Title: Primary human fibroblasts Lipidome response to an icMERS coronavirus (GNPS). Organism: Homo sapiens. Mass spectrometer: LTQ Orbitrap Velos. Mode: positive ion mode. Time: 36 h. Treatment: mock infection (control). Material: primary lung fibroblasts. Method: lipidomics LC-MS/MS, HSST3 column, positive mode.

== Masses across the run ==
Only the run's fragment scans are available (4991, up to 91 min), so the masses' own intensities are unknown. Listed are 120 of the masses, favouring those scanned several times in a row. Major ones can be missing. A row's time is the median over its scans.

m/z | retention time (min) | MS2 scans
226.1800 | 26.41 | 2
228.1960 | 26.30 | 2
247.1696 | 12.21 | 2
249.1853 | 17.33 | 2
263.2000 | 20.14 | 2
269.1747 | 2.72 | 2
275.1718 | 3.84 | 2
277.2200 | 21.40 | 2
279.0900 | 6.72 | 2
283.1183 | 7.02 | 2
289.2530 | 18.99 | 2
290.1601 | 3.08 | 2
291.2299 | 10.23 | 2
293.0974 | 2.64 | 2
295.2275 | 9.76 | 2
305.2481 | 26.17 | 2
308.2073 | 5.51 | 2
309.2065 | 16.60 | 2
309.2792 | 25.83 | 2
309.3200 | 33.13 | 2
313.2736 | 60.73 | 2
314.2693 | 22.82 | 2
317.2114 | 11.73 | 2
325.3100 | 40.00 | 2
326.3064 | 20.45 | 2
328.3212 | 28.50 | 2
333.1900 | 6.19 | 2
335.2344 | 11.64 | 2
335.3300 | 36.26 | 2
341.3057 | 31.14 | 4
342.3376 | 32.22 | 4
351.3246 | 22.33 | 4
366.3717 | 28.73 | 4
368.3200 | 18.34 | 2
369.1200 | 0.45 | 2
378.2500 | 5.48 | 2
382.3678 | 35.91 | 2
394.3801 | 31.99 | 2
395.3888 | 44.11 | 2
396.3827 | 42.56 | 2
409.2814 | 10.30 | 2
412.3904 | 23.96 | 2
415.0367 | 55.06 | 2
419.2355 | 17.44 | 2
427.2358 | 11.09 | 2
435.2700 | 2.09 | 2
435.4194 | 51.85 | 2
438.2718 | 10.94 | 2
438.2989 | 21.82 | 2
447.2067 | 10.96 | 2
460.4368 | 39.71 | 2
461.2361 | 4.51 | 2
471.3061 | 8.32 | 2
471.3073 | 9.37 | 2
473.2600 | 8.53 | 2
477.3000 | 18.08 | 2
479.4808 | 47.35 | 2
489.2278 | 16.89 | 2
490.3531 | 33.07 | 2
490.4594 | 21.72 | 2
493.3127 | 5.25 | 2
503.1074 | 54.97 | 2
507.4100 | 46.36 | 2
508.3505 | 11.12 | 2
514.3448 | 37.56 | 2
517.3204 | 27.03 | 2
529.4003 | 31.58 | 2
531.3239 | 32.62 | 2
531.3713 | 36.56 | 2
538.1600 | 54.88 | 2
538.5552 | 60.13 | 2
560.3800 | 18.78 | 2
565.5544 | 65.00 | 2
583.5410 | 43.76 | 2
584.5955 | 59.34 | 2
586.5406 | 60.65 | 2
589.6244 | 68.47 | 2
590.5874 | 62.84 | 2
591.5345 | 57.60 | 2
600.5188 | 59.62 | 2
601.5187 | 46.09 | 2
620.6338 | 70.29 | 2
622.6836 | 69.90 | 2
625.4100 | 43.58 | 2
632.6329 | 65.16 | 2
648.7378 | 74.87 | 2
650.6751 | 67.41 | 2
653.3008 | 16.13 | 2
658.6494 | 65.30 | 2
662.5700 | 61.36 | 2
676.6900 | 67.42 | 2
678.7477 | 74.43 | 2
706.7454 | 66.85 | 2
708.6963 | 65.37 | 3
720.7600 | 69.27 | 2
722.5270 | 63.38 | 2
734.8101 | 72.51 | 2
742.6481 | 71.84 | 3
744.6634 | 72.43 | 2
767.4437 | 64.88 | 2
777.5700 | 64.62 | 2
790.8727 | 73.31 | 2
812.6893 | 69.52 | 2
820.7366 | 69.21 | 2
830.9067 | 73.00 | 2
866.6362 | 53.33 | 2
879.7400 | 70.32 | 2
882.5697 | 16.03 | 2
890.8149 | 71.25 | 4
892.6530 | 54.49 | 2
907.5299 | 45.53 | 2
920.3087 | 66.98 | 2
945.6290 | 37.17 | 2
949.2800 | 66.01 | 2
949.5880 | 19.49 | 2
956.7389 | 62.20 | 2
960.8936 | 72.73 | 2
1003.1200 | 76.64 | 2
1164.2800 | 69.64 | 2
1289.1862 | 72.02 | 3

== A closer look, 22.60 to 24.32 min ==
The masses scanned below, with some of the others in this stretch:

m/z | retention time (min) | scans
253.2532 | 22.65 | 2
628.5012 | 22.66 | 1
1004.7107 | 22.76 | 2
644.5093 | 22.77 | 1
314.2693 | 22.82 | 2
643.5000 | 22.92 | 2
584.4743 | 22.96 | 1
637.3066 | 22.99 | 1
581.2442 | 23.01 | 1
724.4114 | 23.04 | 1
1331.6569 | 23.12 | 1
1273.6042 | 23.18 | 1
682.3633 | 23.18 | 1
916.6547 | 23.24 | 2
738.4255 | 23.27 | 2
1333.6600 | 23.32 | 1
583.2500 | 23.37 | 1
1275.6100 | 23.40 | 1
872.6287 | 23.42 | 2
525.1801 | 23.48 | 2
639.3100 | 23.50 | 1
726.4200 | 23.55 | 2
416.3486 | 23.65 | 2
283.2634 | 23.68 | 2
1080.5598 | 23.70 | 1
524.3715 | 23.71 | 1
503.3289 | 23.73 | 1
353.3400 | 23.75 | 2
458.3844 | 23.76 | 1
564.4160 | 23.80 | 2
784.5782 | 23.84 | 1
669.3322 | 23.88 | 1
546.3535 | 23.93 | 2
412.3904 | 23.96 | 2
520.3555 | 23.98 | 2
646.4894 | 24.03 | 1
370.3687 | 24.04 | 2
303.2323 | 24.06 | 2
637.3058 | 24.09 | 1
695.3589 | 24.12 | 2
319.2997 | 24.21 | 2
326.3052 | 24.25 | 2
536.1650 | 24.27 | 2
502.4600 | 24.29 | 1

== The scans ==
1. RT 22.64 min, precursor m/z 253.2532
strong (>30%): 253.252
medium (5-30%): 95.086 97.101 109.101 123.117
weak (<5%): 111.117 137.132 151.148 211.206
The ion is C17H33O+. Estimated probability 1.00.
Assigned peaks: 95.086: C7H11+; 97.101: C7H13+; 109.101: C8H13+; 111.117: C8H15+; 123.117: C9H15+; 137.132: C10H17+; 151.148: C11H19+; 211.206: C14H27O+ loss of C3H6; 253.252: C17H33O+ (precursor)
Structure candidates for C17H34O2 [M+H-H2O]+, most likely first: 1-hydroxyheptadecan-4-one, CCCCCCCCCCCCCC(=O)CCCO (0.11); 2-hydroxyheptadecan-4-one, CCCCCCCCCCCCCC(=O)CC(C)O (0.09); 4-hydroxyheptadecan-6-one, CCCCCCCCCCCC(=O)CC(O)CCC (0.09); FA 17:0, CCCCCCCCCCCCCCCCC(=O)O (0.05); something else (0.66)

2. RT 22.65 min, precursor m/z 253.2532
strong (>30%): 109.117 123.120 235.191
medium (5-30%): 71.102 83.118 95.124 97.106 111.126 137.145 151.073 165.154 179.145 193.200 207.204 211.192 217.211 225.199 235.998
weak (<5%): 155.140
Tentative composition C17H33O+. This scan alone may not settle the call. Much of the strong signal is not assigned to this ion.

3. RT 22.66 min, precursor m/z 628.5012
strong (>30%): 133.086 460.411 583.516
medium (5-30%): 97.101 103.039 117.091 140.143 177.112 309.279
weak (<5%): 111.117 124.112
Tentative composition C32H70NO10+. Estimated probability 0.50.
Assigned peaks: 97.101: C7H13+; 103.039: C4H7O3+; 111.117: C8H15+; 117.091: C6H13O2+; 133.086: C6H13O3+; 177.112: C8H17O4+; 309.279: C20H37O2+
Structure candidates for C32H66O10 [M+NH4]+, most likely first: CCCCCCCCCCCCCCOCCOCCOCCOCCOCCOCCOCCOCCOCCO (0.48); something else (0.52)

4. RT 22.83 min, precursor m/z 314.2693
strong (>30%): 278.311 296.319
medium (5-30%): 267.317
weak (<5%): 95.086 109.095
Tentative composition C18H36NO3+. Much of the strong signal is not assigned to this ion.

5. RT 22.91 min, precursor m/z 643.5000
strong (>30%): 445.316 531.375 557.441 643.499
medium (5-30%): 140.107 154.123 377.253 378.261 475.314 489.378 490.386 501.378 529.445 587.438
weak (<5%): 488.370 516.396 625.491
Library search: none. Tentative formulas, best first: C39H67N2O5+ 0.18.

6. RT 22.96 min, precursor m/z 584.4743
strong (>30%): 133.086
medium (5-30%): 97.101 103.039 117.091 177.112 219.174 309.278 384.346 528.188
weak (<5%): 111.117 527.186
Tentatively CCCCCCCCCCCCCCOCCOCCOCCOCCOCCOCCOCCOCCO or a related isomer (C30H62O9, [M+NH4]+). Estimated probability 0.51. Class: Organooxygen compounds.
Assigned peaks: 97.101: C7H13+; 103.039: C4H7O3+; 111.117: C8H15+; 117.091: C6H13O2+; 133.086: C6H13O3+; 177.112: C8H17O4+; 219.174: C15H23O+; 309.278: C20H37O2+
Structure candidates for C30H62O9 [M+NH4]+, most likely first: CCCCCCCCCCCCCCOCCOCCOCCOCCOCCOCCOCCOCCO (0.34); something else (0.66)

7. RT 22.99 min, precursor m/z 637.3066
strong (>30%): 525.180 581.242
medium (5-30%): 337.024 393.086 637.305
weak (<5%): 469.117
Tentative composition C33H51O8P2+. Another ion of the same compound would help confirm this. Estimated probability 0.64.
Assigned peaks: 393.086: C15H23O8P2+; 469.117: C21H27O8P2+; 525.180: C25H35O8P2+; 581.242: C29H43O8P2+ loss of C4H8; 637.305: C33H51O8P2+ (precursor)

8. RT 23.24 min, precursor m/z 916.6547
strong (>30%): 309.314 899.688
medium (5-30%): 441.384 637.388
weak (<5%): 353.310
Tentative composition C46H94NO16+. This scan alone may not settle the call. Much of the strong signal is not assigned to this ion.

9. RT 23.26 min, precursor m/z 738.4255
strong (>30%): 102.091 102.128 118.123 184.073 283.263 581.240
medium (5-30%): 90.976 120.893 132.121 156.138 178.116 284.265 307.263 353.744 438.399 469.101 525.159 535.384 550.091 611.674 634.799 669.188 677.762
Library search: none. No formula scored well. By mass alone: 118.123 C6H16NO+, 102.128 C6H16N+.

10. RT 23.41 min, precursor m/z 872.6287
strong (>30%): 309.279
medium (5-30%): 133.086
Ion C44H90NO15+, likely [M+NH4]+ of C44H86O15; structure open. Estimated probability 0.91.
Assigned peaks: 133.086: C6H13O3+; 309.279: C20H37O2+
Structure candidates for C44H86O15 [M+NH4]+, most likely first: CCCCCCCCC=CCCCCCCCC(=O)OCCOCCOCCOCCOCCOCCOCCOCCOCCOCCOCCOCCOCCO (in silico) (0.20); something else (0.80)

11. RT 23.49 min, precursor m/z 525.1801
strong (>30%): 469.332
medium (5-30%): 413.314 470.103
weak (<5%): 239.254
Tentative composition C25H35O8P2+. This scan alone may not settle the call. Much of the strong signal is not assigned to this ion.

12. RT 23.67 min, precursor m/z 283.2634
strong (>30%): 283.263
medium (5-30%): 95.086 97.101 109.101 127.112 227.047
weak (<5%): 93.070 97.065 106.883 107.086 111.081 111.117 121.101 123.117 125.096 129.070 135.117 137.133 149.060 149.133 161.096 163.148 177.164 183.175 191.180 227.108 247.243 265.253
The ion is C18H35O2+. Estimated probability 1.00.
Assigned peaks: 93.070: C7H9+; 95.086: C7H11+; 97.065: C6H9O+; 97.101: C7H13+; 107.086: C8H11+; 109.101: C8H13+; 111.081: C7H11O+; 111.117: C8H15+; 121.101: C9H13+; 123.117: C9H15+; 125.096: C8H13O+; 127.112: C8H15O+; 135.117: C10H15+; 137.133: C10H17+; 149.133: C11H17+; 183.175: C12H23O+; 247.243: C18H31+ loss of 2 H2O; 265.253: C18H33O+ loss of H2O; 283.263: C18H35O2+ (precursor)

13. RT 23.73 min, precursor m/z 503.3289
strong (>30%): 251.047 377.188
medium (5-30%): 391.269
Tentatively bis(4-nonylphenyl) hydrogen phosphate, CCCCCCCCCc1ccc(OP(=O)(O)Oc2ccc(CCCCCCCCC)cc2)cc1 (C30H47O4P, [M+H]+). Estimated probability 0.53.
Assigned peaks: 251.047: C12H12O4P+; 377.188: C21H30O4P+
Structure candidates for C30H47O4P [M+H]+, most likely first: bis(4-nonylphenyl) hydrogen phosphate, CCCCCCCCCc1ccc(OP(=O)(O)Oc2ccc(CCCCCCCCC)cc2)cc1 (0.53); dinonyl (2-phenylphenyl) phosphate, CCCCCCCCCOP(=O)(OCCCCCCCCC)Oc1ccccc1-c1ccccc1 (0.05); 2-heptylundecyl diphenyl phosphate, CCCCCCCCCC(CCCCCCC)COP(=O)(Oc1ccccc1)Oc1ccccc1 (0.03); something else (0.39)

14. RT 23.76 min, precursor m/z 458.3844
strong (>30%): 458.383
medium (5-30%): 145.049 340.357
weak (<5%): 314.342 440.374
Tentative composition C26H52NO5+. Estimated probability 0.89.
Assigned peaks: 145.049: C6H9O4+; 314.342: C20H44NO+; 340.357: C22H46NO+; 440.374: C26H50NO4+ loss of H2O; 458.383: C26H52NO5+ (precursor)

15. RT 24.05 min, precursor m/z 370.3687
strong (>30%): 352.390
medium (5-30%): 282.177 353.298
Tentative composition C23H48NO2+. This scan alone may not settle the call. Much of the strong signal is not assigned to this ion.

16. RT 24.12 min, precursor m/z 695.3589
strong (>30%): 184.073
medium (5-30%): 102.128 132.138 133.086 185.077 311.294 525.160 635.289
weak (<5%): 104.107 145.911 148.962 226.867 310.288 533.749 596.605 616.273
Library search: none. No formula scored well. By mass alone: 132.138 C7H18NO+, 102.128 C6H16N+.

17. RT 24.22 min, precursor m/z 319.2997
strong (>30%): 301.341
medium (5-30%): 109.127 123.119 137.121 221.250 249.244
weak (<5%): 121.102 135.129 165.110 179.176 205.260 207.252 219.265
The ion is C22H39O+. This scan alone may not settle the call. Much of the strong signal is not assigned to this ion.

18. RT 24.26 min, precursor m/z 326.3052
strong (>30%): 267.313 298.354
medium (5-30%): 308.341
Tentative composition C20H40NO2+. Much of the strong signal is not assigned to this ion.

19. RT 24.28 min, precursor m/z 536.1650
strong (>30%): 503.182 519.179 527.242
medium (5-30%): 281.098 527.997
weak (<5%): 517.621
Likely siloxane background ion. This scan alone may not settle the call. Estimated probability 0.93.

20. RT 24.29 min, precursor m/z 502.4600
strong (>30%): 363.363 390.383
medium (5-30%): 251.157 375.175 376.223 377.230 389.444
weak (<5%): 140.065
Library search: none. Tentative formulas, best first: C33H60NO2+ 0.39.

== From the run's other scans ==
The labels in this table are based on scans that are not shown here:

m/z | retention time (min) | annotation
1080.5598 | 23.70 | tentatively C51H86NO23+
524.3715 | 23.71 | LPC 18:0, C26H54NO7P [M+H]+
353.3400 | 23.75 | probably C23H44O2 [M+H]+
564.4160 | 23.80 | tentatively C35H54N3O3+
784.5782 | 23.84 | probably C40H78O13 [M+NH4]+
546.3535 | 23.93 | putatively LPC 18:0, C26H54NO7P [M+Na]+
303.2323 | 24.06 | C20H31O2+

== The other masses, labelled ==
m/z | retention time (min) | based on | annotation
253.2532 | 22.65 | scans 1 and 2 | C17H33O+
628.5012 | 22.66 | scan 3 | tentatively C32H70NO10+
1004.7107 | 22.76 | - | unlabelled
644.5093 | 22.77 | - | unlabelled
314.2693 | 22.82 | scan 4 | tentatively C18H36NO3+ (the spectrum may be mixed)
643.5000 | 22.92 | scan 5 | unlabelled
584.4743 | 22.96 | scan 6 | tentatively CCCCCCCCCCCCCCOCCOCCOCCOCCOCCOCCOCCOCCO or an isomer, C30H62O9 [M+NH4]+, usually a lab contaminant
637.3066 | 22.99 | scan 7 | tentatively C33H51O8P2+
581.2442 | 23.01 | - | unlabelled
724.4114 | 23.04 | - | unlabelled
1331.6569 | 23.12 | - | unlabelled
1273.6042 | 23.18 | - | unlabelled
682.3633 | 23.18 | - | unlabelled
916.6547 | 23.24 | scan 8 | tentatively C46H94NO16+ (the spectrum may be mixed)
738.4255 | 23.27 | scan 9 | unlabelled
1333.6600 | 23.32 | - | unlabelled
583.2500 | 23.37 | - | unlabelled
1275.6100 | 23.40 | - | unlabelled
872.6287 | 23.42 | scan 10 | probably C44H86O15 [M+NH4]+
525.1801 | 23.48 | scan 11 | tentatively C25H35O8P2+ (the spectrum may be mixed)
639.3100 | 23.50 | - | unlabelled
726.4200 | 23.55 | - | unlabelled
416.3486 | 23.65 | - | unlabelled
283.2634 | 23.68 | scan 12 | C18H35O2+
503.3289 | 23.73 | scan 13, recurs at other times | tentatively bis(4-nonylphenyl) hydrogen phosphate, C30H47O4P [M+H]+, usually a lab contaminant (perhaps background, or a peak's tail)
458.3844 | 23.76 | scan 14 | tentatively C26H52NO5+
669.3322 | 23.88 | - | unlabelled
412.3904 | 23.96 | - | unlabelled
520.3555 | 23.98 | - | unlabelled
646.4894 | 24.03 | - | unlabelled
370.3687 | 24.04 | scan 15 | tentatively C23H48NO2+ (the spectrum may be mixed)
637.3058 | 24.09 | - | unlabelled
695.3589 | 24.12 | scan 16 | unlabelled
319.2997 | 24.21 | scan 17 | probably C22H39O+ (the spectrum may be mixed)
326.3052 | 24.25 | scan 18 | tentatively C20H40NO2+ (the spectrum may be mixed)
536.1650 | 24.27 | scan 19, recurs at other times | probably a siloxane background ion (perhaps background, or a peak's tail)
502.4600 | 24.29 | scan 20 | unlabelled